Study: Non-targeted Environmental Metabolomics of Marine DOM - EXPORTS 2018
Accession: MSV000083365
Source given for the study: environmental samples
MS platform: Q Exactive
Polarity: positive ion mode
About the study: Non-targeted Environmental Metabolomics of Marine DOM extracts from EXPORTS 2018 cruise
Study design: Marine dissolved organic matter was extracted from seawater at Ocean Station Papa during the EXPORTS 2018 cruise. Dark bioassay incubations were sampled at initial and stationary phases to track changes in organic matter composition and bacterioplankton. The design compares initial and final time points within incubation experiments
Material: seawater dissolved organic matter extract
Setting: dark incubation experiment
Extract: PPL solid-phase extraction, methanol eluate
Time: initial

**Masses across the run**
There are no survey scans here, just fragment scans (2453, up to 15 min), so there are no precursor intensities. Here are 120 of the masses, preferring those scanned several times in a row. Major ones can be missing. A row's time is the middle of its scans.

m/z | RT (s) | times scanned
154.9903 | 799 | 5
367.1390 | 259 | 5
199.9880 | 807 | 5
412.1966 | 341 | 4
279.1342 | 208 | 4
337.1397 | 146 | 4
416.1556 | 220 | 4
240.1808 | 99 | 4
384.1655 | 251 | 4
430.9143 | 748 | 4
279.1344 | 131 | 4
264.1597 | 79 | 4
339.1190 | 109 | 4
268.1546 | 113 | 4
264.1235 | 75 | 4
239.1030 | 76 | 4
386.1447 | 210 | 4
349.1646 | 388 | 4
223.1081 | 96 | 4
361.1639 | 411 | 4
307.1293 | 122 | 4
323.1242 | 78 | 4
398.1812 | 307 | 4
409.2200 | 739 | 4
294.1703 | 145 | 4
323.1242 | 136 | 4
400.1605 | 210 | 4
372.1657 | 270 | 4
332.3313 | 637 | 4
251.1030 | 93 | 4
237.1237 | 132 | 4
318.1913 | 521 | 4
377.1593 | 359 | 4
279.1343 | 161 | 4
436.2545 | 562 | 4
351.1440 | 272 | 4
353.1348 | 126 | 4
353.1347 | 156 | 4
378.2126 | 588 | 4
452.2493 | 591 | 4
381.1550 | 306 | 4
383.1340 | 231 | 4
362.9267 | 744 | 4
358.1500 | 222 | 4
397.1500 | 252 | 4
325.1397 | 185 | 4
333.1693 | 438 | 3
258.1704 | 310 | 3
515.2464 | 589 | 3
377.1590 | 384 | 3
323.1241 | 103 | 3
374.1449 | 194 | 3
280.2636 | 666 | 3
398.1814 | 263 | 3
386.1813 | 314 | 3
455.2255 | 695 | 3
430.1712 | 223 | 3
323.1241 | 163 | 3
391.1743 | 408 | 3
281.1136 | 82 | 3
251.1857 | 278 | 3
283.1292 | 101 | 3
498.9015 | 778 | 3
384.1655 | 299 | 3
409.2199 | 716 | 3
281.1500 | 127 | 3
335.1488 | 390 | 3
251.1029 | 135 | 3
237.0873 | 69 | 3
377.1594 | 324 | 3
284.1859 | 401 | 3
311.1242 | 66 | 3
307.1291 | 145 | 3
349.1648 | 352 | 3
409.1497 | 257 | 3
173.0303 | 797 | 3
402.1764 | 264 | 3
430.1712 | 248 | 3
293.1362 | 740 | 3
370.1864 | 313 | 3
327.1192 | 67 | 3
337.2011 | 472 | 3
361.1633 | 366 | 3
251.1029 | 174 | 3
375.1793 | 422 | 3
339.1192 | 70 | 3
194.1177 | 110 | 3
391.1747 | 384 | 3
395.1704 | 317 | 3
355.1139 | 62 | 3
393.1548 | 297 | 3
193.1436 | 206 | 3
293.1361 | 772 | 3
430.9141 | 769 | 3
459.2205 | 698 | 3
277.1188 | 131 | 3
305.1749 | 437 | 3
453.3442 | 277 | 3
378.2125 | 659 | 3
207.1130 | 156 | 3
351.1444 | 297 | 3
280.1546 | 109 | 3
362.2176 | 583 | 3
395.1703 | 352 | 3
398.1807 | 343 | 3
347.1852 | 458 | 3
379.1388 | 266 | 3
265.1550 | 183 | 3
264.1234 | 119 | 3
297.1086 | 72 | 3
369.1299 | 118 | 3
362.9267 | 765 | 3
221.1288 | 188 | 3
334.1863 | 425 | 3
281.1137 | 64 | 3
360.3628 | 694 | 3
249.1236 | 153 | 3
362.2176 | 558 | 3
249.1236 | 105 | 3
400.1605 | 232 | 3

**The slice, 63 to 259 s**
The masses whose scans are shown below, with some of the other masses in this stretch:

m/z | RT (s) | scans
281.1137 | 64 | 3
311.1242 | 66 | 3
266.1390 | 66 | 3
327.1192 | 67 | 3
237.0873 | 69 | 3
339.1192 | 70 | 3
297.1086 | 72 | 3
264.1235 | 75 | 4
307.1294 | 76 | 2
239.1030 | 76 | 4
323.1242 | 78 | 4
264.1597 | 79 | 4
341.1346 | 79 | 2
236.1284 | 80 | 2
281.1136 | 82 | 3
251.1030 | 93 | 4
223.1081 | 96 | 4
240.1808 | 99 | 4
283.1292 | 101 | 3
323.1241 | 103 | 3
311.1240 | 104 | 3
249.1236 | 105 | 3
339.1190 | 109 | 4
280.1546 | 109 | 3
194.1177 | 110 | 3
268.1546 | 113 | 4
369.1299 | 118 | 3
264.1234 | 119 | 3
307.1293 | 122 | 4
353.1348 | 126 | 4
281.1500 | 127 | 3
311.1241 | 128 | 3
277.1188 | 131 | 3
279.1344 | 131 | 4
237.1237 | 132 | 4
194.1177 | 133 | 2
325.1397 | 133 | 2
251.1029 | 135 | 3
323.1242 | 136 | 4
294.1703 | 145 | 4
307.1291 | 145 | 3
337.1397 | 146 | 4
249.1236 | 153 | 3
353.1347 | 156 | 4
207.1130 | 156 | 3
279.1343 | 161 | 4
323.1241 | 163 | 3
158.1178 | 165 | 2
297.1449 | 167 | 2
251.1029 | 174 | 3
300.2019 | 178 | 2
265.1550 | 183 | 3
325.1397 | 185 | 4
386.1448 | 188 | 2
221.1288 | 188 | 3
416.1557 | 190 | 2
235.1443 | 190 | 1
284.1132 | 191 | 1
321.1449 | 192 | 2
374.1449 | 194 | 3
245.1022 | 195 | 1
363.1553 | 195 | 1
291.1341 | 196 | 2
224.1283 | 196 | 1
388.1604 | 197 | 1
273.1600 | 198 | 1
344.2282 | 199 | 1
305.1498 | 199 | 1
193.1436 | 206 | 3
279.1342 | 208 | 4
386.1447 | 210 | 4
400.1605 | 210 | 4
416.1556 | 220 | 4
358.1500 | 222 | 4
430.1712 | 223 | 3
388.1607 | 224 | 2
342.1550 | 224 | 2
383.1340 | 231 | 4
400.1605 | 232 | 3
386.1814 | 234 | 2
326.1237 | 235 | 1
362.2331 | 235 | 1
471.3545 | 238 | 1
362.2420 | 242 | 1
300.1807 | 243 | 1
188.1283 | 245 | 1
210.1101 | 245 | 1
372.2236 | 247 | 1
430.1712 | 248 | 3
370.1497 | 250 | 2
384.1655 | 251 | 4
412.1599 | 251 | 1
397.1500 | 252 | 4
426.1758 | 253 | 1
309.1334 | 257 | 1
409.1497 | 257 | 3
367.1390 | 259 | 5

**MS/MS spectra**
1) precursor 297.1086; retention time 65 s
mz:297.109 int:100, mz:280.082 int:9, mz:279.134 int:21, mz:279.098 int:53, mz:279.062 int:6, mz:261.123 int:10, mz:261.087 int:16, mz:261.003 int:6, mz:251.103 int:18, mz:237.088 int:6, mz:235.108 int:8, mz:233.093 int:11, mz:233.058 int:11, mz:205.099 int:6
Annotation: Ion formula C13H17N2O6+; adduct and structure open.
Annotated peaks:
- 233.093 C12H13N2O3+ loss of CH2O2 + H2O
- 235.108 C12H15N2O3+ loss of CH2O3
- 237.088 C11H13N2O4+ loss of C2H4O2
- 251.103 C12H15N2O4+ loss of CH2O2
- 261.087 C13H13N2O4+ loss of 2 H2O
- 279.098 C13H15N2O5+ loss of H2O
- 280.082 C13H14NO6+ loss of NH3
- 297.109 C13H17N2O6+ (precursor)

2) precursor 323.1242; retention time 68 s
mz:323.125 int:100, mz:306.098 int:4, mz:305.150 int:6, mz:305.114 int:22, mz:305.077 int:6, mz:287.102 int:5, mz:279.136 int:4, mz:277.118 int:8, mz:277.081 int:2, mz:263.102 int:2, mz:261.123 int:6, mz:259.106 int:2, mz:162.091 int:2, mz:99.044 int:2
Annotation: Ion formula C15H19N2O6+; adduct and structure open.
Annotated peaks:
- 99.044 C5H7O2+
- 162.091 C10H12NO+ loss of C5H7NO5
- 261.123 C14H17N2O3+ loss of CH2O3
- 263.102 C13H15N2O4+ loss of C2H4O2
- 277.118 C14H17N2O4+ loss of CH2O2
- 287.102 C15H15N2O4+ loss of 2 H2O
- 305.114 C15H17N2O5+ loss of H2O
- 306.098 C15H16NO6+ loss of NH3
- 323.125 C15H19N2O6+ (precursor)

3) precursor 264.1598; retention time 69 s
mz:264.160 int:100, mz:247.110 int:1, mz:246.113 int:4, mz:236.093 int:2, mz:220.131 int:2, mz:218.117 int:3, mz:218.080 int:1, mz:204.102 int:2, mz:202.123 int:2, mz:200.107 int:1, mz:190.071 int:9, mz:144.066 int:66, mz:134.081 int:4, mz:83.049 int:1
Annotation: Ion formula C15H22NO3+; adduct and structure open.
Annotated peaks:
- 134.081 C5H12NO3+ loss of C10H10
- 144.066 C6H10NO3+ loss of C9H12
- 264.160 C15H22NO3+ (precursor)

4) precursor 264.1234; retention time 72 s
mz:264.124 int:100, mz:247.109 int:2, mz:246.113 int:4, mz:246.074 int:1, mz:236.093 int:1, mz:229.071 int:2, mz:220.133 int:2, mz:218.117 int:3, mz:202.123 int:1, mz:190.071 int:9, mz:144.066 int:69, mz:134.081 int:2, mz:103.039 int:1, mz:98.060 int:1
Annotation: Likely formula C14H17NO4 ([M+H]+, ion C14H18NO4+).
Annotated peaks:
- 144.066 C6H10NO3+ loss of C8H8O
- 218.117 C13H16NO2+ loss of CH2O2
- 246.113 C14H16NO3+ loss of H2O
- 264.124 C14H18NO4+ (precursor)
Ranked candidates for C14H17NO4 [M+H]+:
- 2-morpholin-4-yl-4-oxo-4-phenylbutanoic acid, O=C(CC(C(=O)O)N1CCOCC1)c1ccccc1, p=0.31
- something else, p=0.69

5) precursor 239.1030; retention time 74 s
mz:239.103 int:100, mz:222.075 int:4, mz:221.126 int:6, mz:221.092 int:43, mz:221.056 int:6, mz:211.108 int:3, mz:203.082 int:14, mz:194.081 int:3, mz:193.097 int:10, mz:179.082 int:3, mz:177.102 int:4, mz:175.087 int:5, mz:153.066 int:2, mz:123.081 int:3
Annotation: Ion formula C11H15N2O4+; adduct and structure open.
Annotated peaks:
- 153.066 C7H9N2O2+ loss of C4H6O2
- 175.087 C10H11N2O+ loss of CH2O2 + H2O
- 177.102 C10H13N2O+ loss of CH2O3
- 179.082 C9H11N2O2+ loss of C2H4O2
- 193.097 C10H13N2O2+ loss of CH2O2
- 194.081 C10H12NO3+ loss of CH3NO
- 203.082 C11H11N2O2+ loss of 2 H2O
- 211.108 C10H15N2O3+ loss of CO
- 221.092 C11H13N2O3+ loss of H2O
- 222.075 C11H12NO4+ loss of NH3
- 239.103 C11H15N2O4+ (precursor)

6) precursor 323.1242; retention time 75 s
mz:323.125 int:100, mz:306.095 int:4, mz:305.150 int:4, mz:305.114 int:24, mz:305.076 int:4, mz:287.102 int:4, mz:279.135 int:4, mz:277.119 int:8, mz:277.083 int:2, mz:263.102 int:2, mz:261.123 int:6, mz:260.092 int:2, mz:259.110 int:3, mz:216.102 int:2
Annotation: Ion formula C15H19N2O6+; adduct and structure open.
Annotated peaks:
- 216.102 C13H14NO2+ loss of C2H5NO4
- 260.092 C14H14NO4+ loss of CH5NO2
- 261.123 C14H17N2O3+ loss of CH2O3
- 263.102 C13H15N2O4+ loss of C2H4O2
- 277.083 C13H13N2O5+ loss of C2H6O
- 277.119 C14H17N2O4+ loss of CH2O2
- 279.135 C14H19N2O4+ loss of CO2
- 287.102 C15H15N2O4+ loss of 2 H2O
- 305.114 C15H17N2O5+ loss of H2O
- 323.125 C15H19N2O6+ (precursor)

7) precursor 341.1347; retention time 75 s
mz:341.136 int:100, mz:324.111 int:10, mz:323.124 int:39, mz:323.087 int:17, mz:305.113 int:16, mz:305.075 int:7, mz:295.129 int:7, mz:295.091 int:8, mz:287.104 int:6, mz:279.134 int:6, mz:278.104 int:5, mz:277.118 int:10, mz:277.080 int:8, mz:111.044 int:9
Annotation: Ion formula C15H21N2O7+; adduct and structure open.
Annotated peaks:
- 111.044 C6H7O2+
- 277.118 C14H17N2O4+ loss of CH2O2 + H2O
- 278.104 C14H16NO5+ loss of CH5NO2
- 279.134 C14H19N2O4+ loss of CH2O3
- 287.104 C15H15N2O4+ loss of 3 H2O
- 295.129 C14H19N2O5+ loss of CH2O2
- 305.113 C15H17N2O5+ loss of 2 H2O
- 323.124 C15H19N2O6+ loss of H2O
- 341.136 C15H21N2O7+ (precursor)

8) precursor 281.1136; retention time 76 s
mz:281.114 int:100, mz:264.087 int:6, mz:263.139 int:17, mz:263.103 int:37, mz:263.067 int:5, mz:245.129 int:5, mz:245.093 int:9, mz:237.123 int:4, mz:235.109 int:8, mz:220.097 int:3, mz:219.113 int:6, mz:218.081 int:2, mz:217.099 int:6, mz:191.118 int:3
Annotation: Ion formula C13H17N2O5+; adduct and structure open.
Annotated peaks:
- 191.118 C11H15N2O+ loss of C2H2O4
- 218.081 C12H12NO3+ loss of CH5NO2
- 219.113 C12H15N2O2+ loss of CH2O3
- 220.097 C12H14NO3+ loss of CH3NO2
- 235.109 C12H15N2O3+ loss of CH2O2
- 237.123 C12H17N2O3+ loss of CO2
- 245.093 C13H13N2O3+ loss of 2 H2O
- 263.103 C13H15N2O4+ loss of H2O
- 264.087 C13H14NO5+ loss of NH3
- 281.114 C13H17N2O5+ (precursor)

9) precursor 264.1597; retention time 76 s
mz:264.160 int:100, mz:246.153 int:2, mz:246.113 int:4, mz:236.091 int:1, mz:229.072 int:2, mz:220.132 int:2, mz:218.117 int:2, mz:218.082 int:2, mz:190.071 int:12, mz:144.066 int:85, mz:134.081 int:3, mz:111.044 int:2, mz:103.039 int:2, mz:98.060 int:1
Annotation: Ion formula C15H22NO3+; adduct and structure open.
Annotated peaks:
- 144.066 C6H10NO3+ loss of C9H12
- 264.160 C15H22NO3+ (precursor)

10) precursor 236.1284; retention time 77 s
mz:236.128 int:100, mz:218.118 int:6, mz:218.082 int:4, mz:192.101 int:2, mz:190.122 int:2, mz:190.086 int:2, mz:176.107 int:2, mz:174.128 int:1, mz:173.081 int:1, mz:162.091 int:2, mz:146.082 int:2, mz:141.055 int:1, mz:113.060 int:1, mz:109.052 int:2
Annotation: Ion formula C13H18NO3+; adduct and structure open.
Annotated peaks:
- 109.052 C6H7NO+•
- 113.060 C6H9O2+ loss of C7H9NO
- 141.055 C7H9O3+ loss of C6H9N
- 146.082 C6H12NO3+ loss of C7H6
- 162.091 C10H12NO+ loss of C3H6O2
- 174.128 C12H16N+ loss of CH2O3
- 176.107 C11H14NO+ loss of C2H4O2
- 190.086 C11H12NO2+ loss of C2H6O
- 190.122 C12H16NO+ loss of CH2O2
- 192.101 C11H14NO2+ loss of C2H4O
- 218.118 C13H16NO2+ loss of H2O
- 236.128 C13H18NO3+ (precursor)

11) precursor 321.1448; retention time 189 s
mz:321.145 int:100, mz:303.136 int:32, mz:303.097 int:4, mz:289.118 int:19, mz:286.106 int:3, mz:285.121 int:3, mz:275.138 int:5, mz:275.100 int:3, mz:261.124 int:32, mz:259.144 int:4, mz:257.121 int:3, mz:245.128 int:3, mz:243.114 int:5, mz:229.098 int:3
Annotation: Ion formula C16H21N2O5+; adduct and structure open.
Annotated peaks:
- 229.098 C13H13N2O2+ loss of C3H8O3
- 245.128 C14H17N2O2+ loss of C2H4O3
- 259.144 C15H19N2O2+ loss of CH2O3
- 261.124 C14H17N2O3+ loss of C2H4O2
- 289.118 C15H17N2O4+ loss of CH4O
- 321.145 C16H21N2O5+ (precursor)

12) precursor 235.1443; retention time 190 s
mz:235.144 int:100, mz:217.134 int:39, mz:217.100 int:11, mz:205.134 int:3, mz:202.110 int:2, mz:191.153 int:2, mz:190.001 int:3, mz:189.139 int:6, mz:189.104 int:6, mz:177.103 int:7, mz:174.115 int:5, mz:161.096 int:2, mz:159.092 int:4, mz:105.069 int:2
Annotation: Ion formula C13H19N2O2+; adduct and structure open.
Annotated peaks:
- 159.092 C10H11N2+ loss of C3H8O2
- 161.096 C11H13O+ loss of C2H6N2O
- 174.115 C11H14N2+•
- 177.103 C10H13N2O+ loss of C3H6O
- 189.139 C12H17N2+ loss of CH2O2
- 205.134 C12H17N2O+ loss of CH2O
- 217.134 C13H17N2O+ loss of H2O
- 235.144 C13H19N2O2+ (precursor)

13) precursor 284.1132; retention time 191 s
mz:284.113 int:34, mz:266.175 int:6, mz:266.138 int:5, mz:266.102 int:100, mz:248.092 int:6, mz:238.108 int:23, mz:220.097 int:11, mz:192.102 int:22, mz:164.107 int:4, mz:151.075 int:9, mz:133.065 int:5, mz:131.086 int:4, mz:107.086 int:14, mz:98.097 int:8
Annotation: Likely formula C13H17NO6 ([M+H]+, ion C13H18NO6+).
Annotated peaks:
- 98.097 C6H12N+ loss of C7H6O6
- 107.086 C8H11+ loss of C5H7NO6
- 133.065 C9H9O+ loss of C4H9NO5
- 151.075 C9H11O2+ loss of C4H7NO4
- 192.102 C11H14NO2+ loss of C2H4O4
- 220.097 C12H14NO3+ loss of CH2O2 + H2O
- 238.108 C12H16NO4+ loss of CH2O2
- 248.092 C13H14NO4+ loss of 2 H2O
- 266.102 C13H16NO5+ loss of H2O
- 284.113 C13H18NO6+ (precursor)

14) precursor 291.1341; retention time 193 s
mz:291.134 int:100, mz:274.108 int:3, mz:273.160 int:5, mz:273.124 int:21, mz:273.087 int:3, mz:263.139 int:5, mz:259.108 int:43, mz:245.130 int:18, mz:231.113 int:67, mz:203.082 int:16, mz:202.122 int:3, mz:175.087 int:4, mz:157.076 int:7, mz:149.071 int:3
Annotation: Ion formula C15H19N2O4+; adduct and structure open.
Annotated peaks:
- 149.071 C8H9N2O+ loss of C7H10O3
- 157.076 C10H9N2+ loss of C5H10O4
- 175.087 C10H11N2O+ loss of C5H8O3
- 202.122 C13H16NO+ loss of C2H3NO3
- 203.082 C11H11N2O2+ loss of C4H8O2
- 231.113 C13H15N2O2+ loss of C2H4O2
- 259.108 C14H15N2O3+ loss of CH4O
- 263.139 C14H19N2O3+ loss of CO
- 273.124 C15H17N2O3+ loss of H2O
- 274.108 C15H16NO4+ loss of NH3
- 291.134 C15H19N2O4+ (precursor)

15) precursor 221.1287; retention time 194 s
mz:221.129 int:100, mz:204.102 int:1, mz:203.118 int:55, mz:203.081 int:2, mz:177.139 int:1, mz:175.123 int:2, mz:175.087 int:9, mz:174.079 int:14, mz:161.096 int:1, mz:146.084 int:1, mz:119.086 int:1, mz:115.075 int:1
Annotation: Likely formula C12H16N2O2 ([M+H]+, ion C12H17N2O2+).
Annotated peaks:
- 174.079 C10H10N2O+•
- 175.087 C10H11N2O+ loss of C2H6O
- 203.118 C12H15N2O+ loss of H2O
- 221.129 C12H17N2O2+ (precursor)

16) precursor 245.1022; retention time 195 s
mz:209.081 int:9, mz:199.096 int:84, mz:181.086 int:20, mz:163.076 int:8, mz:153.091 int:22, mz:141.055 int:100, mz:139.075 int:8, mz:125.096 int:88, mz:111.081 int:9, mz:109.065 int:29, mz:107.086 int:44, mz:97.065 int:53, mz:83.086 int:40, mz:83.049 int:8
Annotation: Likely formula C11H16O6 ([M+H]+, ion C11H17O6+).
Annotated peaks:
- 83.049 C5H7O+ loss of C6H10O5
- 83.086 C6H11+ loss of C5H6O6
- 97.065 C6H9O+ loss of C5H8O5
- 107.086 C8H11+ loss of C3H6O6
- 109.065 C7H9O+ loss of C4H8O5
- 111.081 C7H11O+ loss of C4H6O5
- 125.096 C8H13O+ loss of C3H4O5
- 139.075 C8H11O2+ loss of C3H6O4
- 141.055 C7H9O3+ loss of C4H8O3
- 153.091 C9H13O2+ loss of C2H4O4
- 163.076 C10H11O2+
- 181.086 C10H13O3+ loss of CH2O2 + H2O
- 199.096 C10H15O4+ loss of CH2O2
- 209.081 C11H13O4+ loss of 2 H2O

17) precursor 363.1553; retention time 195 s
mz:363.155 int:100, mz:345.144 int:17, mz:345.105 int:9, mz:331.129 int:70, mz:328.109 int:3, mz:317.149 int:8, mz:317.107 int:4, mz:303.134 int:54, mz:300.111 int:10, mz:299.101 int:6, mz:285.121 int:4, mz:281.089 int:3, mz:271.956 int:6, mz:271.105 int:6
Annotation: Likely formula C18H22N2O6 ([M+H]+, ion C18H23N2O6+).
Annotated peaks:
- 300.111 C16H16N2O4+•
- 303.134 C16H19N2O4+ loss of C2H4O2
- 317.149 C17H21N2O4+ loss of CH2O2
- 331.129 C17H19N2O5+ loss of CH4O
- 363.155 C18H23N2O6+ (precursor)

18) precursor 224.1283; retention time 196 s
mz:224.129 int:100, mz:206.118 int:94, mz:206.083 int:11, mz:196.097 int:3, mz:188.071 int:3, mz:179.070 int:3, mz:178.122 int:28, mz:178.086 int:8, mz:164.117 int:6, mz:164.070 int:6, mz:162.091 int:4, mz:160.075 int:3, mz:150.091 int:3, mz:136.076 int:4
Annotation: Ion formula C12H18NO3+; adduct and structure open.
Annotated peaks:
- 136.076 C8H10NO+ loss of C4H8O2
- 162.091 C10H12NO+ loss of C2H6O2
- 164.070 C9H10NO2+ loss of C3H8O
- 178.086 C10H12NO2+ loss of C2H6O
- 178.122 C11H16NO+ loss of CH2O2
- 206.118 C12H16NO2+ loss of H2O
- 224.129 C12H18NO3+ (precursor)

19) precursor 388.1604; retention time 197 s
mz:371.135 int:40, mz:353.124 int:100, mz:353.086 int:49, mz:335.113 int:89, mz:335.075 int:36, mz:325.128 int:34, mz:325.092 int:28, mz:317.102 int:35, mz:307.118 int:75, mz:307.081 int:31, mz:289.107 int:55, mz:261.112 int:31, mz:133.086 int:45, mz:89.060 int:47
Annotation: Likely formula C17H22O9 ([M+NH4]+, ion C17H26NO9+).
Annotated peaks:
- 89.060 C4H9O2+
- 133.086 C6H13O3+
- 261.112 C15H17O4+
- 289.107 C16H17O5+
- 307.081 C15H15O7+
- 307.118 C16H19O6+
- 317.102 C17H17O6+
- 325.092 C15H17O8+
- 325.128 C16H21O7+ loss of CH5NO2
- 335.113 C17H19O7+ loss of 2 H2O + NH3
- 353.124 C17H21O8+ loss of H2O + NH3

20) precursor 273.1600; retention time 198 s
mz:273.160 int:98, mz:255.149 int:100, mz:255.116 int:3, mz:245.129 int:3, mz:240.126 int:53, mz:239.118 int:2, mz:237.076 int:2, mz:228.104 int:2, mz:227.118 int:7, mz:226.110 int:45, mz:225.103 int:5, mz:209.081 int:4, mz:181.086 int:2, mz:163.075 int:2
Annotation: Ion formula C16H21N2O2+; adduct and structure open.
Annotated peaks:
- 225.103 C14H13N2O+
- 226.110 C14H14N2O+•
- 227.118 C14H15N2O+ loss of C2H6O
- 240.126 C15H16N2O+•
- 255.149 C16H19N2O+ loss of H2O
- 273.160 C16H21N2O2+ (precursor)

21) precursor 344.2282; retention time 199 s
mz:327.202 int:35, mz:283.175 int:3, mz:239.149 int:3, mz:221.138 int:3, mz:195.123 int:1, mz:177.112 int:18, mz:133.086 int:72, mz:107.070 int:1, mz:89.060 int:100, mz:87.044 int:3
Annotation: [M+NH4]+ of C14H30O8: heptaethylene glycol, OCCOCCOCCOCCOCCOCCOCCO. Likely class: Organooxygen compounds.
Annotated peaks:
- 89.060 C4H9O2+ (piece *CCOCCO)
- 133.086 C6H13O3+ (piece *CCOCCOCCO)
- 177.112 C8H17O4+ (piece *CCOCCOCCOCCO)
- 327.202 C14H31O8+ loss of NH3
Ranked candidates for C14H30O8 [M+NH4]+:
- heptaethylene glycol, OCCOCCOCCOCCOCCOCCOCCO, p=0.96
- something else, p=0.04

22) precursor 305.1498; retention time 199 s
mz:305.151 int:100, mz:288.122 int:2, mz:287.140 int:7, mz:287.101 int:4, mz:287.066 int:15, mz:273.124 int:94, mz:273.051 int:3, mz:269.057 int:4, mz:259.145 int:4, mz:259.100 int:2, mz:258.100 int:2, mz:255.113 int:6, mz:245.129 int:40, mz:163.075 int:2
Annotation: Likely formula C16H20N2O4 ([M+H]+, ion C16H21N2O4+).
Annotated peaks:
- 245.129 C14H17N2O2+ loss of C2H4O2
- 255.113 C15H15N2O2+
- 273.124 C15H17N2O3+ loss of CH4O
- 287.140 C16H19N2O3+ loss of H2O
- 305.151 C16H21N2O4+ (precursor)
Ranked candidates for C16H20N2O4 [M+H]+:
- Tomaymycin, CC=C1CC2C(OC)Nc3cc(O)c(OC)cc3C(=O)N2C1, p=0.39
- something else, p=0.61

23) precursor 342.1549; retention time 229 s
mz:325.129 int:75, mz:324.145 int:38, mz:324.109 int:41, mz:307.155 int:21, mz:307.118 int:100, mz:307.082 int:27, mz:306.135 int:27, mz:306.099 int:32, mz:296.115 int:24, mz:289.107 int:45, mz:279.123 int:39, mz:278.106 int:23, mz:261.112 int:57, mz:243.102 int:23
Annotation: Neutral losses: NH3 to 325.129, H2O to 324.145, H2O + NH3 to 307.118. Tentative formulas, best first: C16H24NO7+ 0.92. Assuming C16H24NO7+: assigned product ions: 325.129 C16H21O7+, 324.145 C16H22NO6+, 307.118 C16H19O6+, 289.107 C16H17O5+, 279.123 C15H19O5+, 261.112 C15H17O4+, 243.102 C15H15O3+. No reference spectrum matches.

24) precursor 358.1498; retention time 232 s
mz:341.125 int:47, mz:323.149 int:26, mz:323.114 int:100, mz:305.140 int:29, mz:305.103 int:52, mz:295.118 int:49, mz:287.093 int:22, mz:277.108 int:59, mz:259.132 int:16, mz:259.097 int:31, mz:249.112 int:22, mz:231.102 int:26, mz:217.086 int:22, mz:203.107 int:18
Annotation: Likely formula C16H20O8 ([M+NH4]+, ion C16H24NO8+).
Annotated peaks:
- 203.107 C13H15O2+ loss of C3H9NO6
- 217.086 C13H13O3+
- 231.102 C14H15O3+
- 249.112 C14H17O4+ loss of C2H7NO4
- 259.097 C15H15O4+
- 277.108 C15H17O5+
- 295.118 C15H19O6+ loss of CH5NO2
- 305.103 C16H17O6+ loss of 2 H2O + NH3

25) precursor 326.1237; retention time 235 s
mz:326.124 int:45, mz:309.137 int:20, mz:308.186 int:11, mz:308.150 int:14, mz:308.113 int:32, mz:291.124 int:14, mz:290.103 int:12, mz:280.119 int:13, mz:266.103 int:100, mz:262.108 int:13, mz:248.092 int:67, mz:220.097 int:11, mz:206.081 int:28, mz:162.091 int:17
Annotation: [M+H]+ of C15H19NO7; a weak lead is O=C(O)CCCC(NC(Cc1ccc(O)cc1)C(=O)O)C(=O)O or something close to it.
Annotated peaks:
- 162.091 C10H12NO+ loss of C5H8O6
- 206.081 C11H12NO3+ loss of C4H8O4
- 220.097 C12H14NO3+ loss of C3H6O4
- 248.092 C13H14NO4+ loss of C2H6O3
- 262.108 C14H16NO4+ loss of CH2O2 + H2O
- 266.103 C13H16NO5+ loss of C2H4O2
- 280.119 C14H18NO5+ loss of CH2O2
- 290.103 C15H16NO5+ loss of 2 H2O
- 308.113 C15H18NO6+ loss of H2O
- 326.124 C15H20NO7+ (precursor)
Ranked candidates for C15H19NO7 [M+H]+:
- O=C(O)CCCC(NC(Cc1ccc(O)cc1)C(=O)O)C(=O)O, p=0.29
- CC(=O)OC(C)C(NC(Cc1ccc(O)cc1)C(=O)O)C(=O)O, p=0.18
- something else, p=0.53

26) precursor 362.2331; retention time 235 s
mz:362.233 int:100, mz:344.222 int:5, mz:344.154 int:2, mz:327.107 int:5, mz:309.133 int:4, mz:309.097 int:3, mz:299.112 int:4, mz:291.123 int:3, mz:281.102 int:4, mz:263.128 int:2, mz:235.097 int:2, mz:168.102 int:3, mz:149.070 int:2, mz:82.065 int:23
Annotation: Tentative composition C21H32NO4+.
Annotated peaks:
- 82.065 C5H8N+
- 168.102 C9H14NO2+ loss of C12H18O2
- 235.097 C13H15O4+ loss of C8H17N
- 263.128 C15H19O4+ loss of C6H13N
- 344.222 C21H30NO3+ loss of H2O
- 362.233 C21H32NO4+ (precursor)

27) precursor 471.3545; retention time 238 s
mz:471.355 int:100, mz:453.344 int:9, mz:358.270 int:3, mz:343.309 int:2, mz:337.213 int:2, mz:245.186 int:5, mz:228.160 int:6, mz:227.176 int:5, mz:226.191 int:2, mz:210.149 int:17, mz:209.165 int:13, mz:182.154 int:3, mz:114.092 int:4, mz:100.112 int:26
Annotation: [M+H]+ of C24H46N4O5; a weak lead is NCCCCCCNC(=O)CCCCC(=O)NCCCCCCNC(=O)CCCCC(=O)O or something close to it.
Annotated peaks:
- 100.112 C6H14N+
- 114.092 C6H12NO+
- 182.154 C11H20NO+
- 209.165 C12H21N2O+
- 210.149 C12H20NO2+
- 226.191 C12H24N3O+
- 227.176 C12H23N2O2+
- 228.160 C12H22NO3+
- 245.186 C12H25N2O3+
- 358.270 C18H36N3O4+ loss of C6H11NO
- 453.344 C24H45N4O4+ loss of H2O
- 471.355 C24H47N4O5+ (precursor)
Ranked candidates for C24H46N4O5 [M+H]+:
- NCCCCCCNC(=O)CCCCC(=O)NCCCCCCNC(=O)CCCCC(=O)O, p=0.40
- something else, p=0.60

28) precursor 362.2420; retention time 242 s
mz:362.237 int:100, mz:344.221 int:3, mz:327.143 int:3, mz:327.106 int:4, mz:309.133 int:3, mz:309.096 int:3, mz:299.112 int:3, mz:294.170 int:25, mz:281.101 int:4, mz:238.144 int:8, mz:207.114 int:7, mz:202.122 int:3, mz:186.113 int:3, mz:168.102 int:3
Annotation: Small ions: 168.102 C9H14NO2+. No confident formula. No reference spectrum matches.

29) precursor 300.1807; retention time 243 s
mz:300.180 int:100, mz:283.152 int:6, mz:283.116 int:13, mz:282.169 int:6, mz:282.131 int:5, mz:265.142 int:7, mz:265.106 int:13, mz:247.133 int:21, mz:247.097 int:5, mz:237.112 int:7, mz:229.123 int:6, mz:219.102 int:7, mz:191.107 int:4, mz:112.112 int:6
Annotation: Ion formula C15H26NO5+; adduct and structure open.
Annotated peaks:
- 191.107 C12H15O2+
- 219.102 C13H15O3+
- 229.123 C15H17O2+
- 237.112 C13H17O4+
- 247.133 C15H19O3+ loss of 2 H2O + NH3
- 300.180 C15H26NO5+ (precursor)

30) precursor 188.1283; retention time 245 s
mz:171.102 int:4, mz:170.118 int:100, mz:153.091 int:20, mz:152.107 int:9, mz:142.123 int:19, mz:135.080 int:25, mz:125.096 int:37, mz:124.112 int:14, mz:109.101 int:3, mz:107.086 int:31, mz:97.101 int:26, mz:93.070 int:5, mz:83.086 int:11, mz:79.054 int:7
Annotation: Tentatively 9-amino-9-oxononanoic acid, NC(=O)CCCCCCCC(=O)O (C9H17NO3, [M+H]+). Likely class: Fatty Acyls.
Annotated peaks:
- 79.054 C6H7+
- 83.086 C6H11+ loss of C3H7NO3
- 93.070 C7H9+
- 97.101 C7H13+ loss of C2H5NO3
- 107.086 C8H11+
- 124.112 C8H14N+ loss of CH2O2 + H2O
- 125.096 C8H13O+ loss of CH5NO2
- 135.080 C9H11O+ loss of 2 H2O + NH3
- 142.123 C8H16NO+ loss of CH2O2
- 152.107 C9H14NO+ loss of 2 H2O
- 153.091 C9H13O2+ loss of H2O + NH3
- 170.118 C9H16NO2+ loss of H2O
Ranked candidates for C9H17NO3 [M+H]+:
- 9-amino-9-oxononanoic acid, NC(=O)CCCCCCCC(=O)O, p=0.53
- 8-amino-7-oxononanoic acid, CC(N)C(=O)CCCCCC(=O)O, p=0.07
- 8-amino-2-methyl-8-oxooctanoic acid, CC(CCCCCC(N)=O)C(=O)O, p=0.05
- something else, p=0.35

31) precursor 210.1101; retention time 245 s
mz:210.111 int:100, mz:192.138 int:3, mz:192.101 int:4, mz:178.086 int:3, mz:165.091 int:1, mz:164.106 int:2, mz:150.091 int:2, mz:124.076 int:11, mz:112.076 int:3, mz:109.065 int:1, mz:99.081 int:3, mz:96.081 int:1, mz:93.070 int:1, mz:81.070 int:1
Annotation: Appears at about the same time as scan 30, and together they fit one molecule, C9H17NO3, as [M+H]+ there and [M+Na]+ here. The ion is then C9H17NNaO3+.
Annotated peaks:
- 81.070 C6H9+ loss of C3H8NNaO3
- 93.070 C7H9+
- 96.081 C6H10N+ loss of C3H7NaO3
- 99.081 C6H11O+ loss of C3H6NNaO2
- 109.065 C7H9O+
- 112.076 C6H10NO+ loss of C3H7NaO2
- 124.076 C7H10NO+
- 150.091 C9H12NO+
- 210.111 C9H17NNaO3+ (precursor)

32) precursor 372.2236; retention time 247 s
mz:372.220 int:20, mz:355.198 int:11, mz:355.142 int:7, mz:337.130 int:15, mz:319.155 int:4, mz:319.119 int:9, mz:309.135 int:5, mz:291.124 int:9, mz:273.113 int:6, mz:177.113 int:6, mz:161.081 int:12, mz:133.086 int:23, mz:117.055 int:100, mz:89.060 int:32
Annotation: [M+NH4]+ of C15H30O9; a weak lead is COC(=O)COCCOCCOCCOCCOCCOCCO or something close to it.
Annotated peaks:
- 89.060 C4H9O2+
- 117.055 C5H9O3+
- 133.086 C6H13O3+
- 161.081 C7H13O4+
- 177.113 C8H17O4+ loss of C7H17NO5
- 372.220 C15H34NO9+ (precursor)
Ranked candidates for C15H30O9 [M+NH4]+:
- COC(=O)COCCOCCOCCOCCOCCOCCO, p=0.17
- O=C(O)CCOCCOCCOCCOCCOCCOCCO, p=0.04
- something else, p=0.79

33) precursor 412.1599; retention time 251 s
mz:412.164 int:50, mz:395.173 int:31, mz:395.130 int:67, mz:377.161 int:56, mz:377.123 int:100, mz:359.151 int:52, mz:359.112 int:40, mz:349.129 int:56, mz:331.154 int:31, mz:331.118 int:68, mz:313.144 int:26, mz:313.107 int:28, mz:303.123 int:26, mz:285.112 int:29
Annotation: Neutral losses: H2O + NH3 to 377.123. No confident formula. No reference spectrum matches.

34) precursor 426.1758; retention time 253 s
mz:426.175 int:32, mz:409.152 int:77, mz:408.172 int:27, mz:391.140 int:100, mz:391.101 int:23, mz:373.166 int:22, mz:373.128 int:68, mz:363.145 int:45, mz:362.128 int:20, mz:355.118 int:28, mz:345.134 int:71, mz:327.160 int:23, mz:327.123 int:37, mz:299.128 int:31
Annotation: Likely formula C20H24O9 ([M+NH4]+, ion C20H28NO9+).
Annotated peaks:
- 299.128 C18H19O4+
- 327.123 C19H19O5+
- 345.134 C19H21O6+
- 355.118 C20H19O6+
- 363.145 C19H23O7+ loss of CH5NO2
- 373.128 C20H21O7+ loss of 2 H2O + NH3
- 426.175 C20H28NO9+ (precursor)

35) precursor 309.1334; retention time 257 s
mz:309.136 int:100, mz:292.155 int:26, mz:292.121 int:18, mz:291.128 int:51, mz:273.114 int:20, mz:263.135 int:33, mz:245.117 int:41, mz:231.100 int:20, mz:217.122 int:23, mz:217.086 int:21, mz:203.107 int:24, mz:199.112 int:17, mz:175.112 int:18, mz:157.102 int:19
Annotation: Neutral losses: CH2O2 + H2O to 245.117. Small ions: 157.102 C12H13+. No confident formula. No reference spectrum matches.

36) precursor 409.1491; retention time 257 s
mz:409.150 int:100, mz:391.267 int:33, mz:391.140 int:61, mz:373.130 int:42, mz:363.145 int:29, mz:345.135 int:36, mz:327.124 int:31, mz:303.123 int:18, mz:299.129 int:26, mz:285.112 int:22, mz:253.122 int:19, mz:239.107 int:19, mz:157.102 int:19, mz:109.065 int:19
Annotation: Appears at about the same time as scan 34, and together they fit one molecule, C20H24O9, as [M+NH4]+ there and [M+H]+ here. [M+H]+ of C20H24O9; probably Eurycomanone, C=C1C(O)C2(O)OCC34C(CC5C(C)=CC(=O)C(O)C5(C)C23)OC(=O)C(O)C14O or a near isomer.
Annotated peaks:
- 109.065 C7H9O+
- 157.102 C12H13+
- 239.107 C16H15O2+ loss of C4H10O7
- 253.122 C17H17O2+ loss of C3H8O7
- 285.112 C17H17O4+ loss of C3H8O5
- 299.129 C18H19O4+ loss of C2H6O5
- 303.123 C17H19O5+ loss of C3H6O4
- 327.124 C19H19O5+
- 363.145 C19H23O7+ loss of CH2O2
- 391.140 C20H23O8+ loss of H2O
- 409.150 C20H25O9+ (precursor)
Ranked candidates for C20H24O9 [M+H]+:
- Eurycomanone, C=C1C(O)C2(O)OCC34C(CC5C(C)=CC(=O)C(O)C5(C)C23)OC(=O)C(O)C14O, p=0.45
- CC1C(=O)OC2C(O)C34C5CC(C(C)(C)C)C36CC(=O)OC6OC4(C(=O)O5)C12O, p=0.13
- CC1=CC(=O)C(O)C2(C)C1CC1OC(=O)C(O)C3(O)C(C)C4(O)C(=O)OCC13C42, p=0.09
- CC1C(=O)OC2CC34C5OC(=O)C3(OC3OC(=O)C(O)C34C(C(C)(C)C)C5O)C21, p=0.09
- something else, p=0.24

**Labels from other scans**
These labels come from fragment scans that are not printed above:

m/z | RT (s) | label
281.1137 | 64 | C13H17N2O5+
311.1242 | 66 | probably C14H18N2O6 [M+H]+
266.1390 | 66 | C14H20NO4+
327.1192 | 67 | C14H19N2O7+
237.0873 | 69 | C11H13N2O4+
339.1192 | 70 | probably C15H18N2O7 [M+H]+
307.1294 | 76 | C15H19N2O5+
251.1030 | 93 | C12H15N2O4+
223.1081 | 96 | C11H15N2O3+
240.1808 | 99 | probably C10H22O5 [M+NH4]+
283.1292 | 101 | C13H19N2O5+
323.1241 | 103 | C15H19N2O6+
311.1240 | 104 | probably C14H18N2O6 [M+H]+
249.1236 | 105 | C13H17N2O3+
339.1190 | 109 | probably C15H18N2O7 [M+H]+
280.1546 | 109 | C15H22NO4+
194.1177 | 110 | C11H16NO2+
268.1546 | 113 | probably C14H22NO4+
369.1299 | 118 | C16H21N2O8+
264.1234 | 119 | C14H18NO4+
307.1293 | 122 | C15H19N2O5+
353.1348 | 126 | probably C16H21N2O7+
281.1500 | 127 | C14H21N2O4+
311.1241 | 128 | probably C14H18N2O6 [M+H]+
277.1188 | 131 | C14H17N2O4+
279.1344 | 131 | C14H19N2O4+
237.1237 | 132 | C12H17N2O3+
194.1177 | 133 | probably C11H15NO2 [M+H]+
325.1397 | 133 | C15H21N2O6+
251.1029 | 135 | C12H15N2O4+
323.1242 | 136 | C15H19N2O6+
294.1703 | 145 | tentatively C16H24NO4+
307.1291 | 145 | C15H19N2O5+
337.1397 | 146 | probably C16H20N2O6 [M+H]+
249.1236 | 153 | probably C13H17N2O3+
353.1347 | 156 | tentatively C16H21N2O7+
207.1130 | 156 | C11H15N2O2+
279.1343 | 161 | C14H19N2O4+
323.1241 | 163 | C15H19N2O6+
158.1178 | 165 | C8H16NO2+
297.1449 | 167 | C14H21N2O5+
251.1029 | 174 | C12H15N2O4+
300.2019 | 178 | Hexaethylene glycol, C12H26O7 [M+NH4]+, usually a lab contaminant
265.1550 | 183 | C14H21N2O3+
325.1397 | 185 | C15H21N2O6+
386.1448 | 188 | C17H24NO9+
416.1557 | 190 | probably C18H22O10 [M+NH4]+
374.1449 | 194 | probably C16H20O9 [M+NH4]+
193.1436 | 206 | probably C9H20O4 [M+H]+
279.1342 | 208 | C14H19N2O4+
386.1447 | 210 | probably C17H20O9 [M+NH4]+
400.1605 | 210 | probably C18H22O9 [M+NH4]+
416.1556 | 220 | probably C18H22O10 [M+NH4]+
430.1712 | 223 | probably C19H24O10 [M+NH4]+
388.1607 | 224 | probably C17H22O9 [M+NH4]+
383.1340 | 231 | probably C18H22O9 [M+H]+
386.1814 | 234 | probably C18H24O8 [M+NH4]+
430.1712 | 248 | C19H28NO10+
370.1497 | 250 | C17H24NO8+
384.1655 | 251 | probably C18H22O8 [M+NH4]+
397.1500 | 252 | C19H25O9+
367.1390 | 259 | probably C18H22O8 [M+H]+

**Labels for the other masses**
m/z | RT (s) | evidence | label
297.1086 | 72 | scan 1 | C13H17N2O6+
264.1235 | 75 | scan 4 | probably C14H17NO4 [M+H]+
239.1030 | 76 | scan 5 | C11H15N2O4+
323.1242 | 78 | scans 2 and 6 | C15H19N2O6+
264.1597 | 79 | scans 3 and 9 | C15H22NO3+
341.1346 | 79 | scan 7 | C15H21N2O7+
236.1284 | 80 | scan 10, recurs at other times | C13H18NO3+ (perhaps background, or a peak's tail)
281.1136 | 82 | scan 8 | C13H17N2O5+
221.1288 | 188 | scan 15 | probably C12H16N2O2 [M+H]+
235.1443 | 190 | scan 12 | C13H19N2O2+
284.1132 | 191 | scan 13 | probably C13H17NO6 [M+H]+
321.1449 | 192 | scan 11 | C16H21N2O5+
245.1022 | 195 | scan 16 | probably C11H16O6 [M+H]+
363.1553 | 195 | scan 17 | probably C18H22N2O6 [M+H]+
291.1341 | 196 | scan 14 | C15H19N2O4+
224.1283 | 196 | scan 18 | C12H18NO3+
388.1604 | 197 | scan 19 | probably C17H22O9 [M+NH4]+
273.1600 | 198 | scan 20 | C16H21N2O2+
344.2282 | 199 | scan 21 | heptaethylene glycol, C14H30O8 [M+NH4]+, usually a lab contaminant
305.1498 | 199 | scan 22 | probably C16H20N2O4 [M+H]+
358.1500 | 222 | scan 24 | probably C16H20O8 [M+NH4]+
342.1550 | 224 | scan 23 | unlabelled
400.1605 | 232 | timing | probably [M+NH4]+ of the molecule that gives 383.1340 (C18H22O9)
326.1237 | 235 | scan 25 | tentatively O=C(O)CCCC(NC(Cc1ccc(O)cc1)C(=O)O)C(=O)O or an isomer, C15H19NO7 [M+H]+
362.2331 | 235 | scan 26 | tentatively C21H32NO4+
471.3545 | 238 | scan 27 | tentatively NCCCCCCNC(=O)CCCCC(=O)NCCCCCCNC(=O)CCCCC(=O)O or an isomer, C24H46N4O5 [M+H]+, usually a lab contaminant
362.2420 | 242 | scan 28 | unlabelled
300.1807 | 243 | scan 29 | C15H26NO5+
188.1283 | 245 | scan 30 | tentatively 9-amino-9-oxononanoic acid, C9H17NO3 [M+H]+
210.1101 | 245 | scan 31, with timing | probably [M+Na]+ of the molecule that gives 188.1283 (tentatively 9-amino-9-oxononanoic acid)
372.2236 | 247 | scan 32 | tentatively COC(=O)COCCOCCOCCOCCOCCOCCO or an isomer, C15H30O9 [M+NH4]+, usually a lab contaminant
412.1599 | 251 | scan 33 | unlabelled
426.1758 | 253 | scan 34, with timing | probably [M+NH4]+ of the molecule that gives 409.1497 (likely Eurycomanone or an isomer)
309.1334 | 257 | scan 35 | unlabelled
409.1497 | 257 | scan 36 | likely Eurycomanone or an isomer, C20H24O9 [M+H]+

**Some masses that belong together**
- At 231 s, 2 masses probably come from one molecule, C18H22O9: 383.1340 [M+H]+ and 400.1605 [M+NH4]+.
- At 245 s, 2 masses probably come from one molecule, tentatively 9-amino-9-oxononanoic acid (C9H17NO3): 188.1283 [M+H]+ and 210.1101 [M+Na]+.
- At 257 s, 2 masses probably come from one molecule, likely Eurycomanone or an isomer (C20H24O9): 409.1497 [M+H]+ and 426.1758 [M+NH4]+.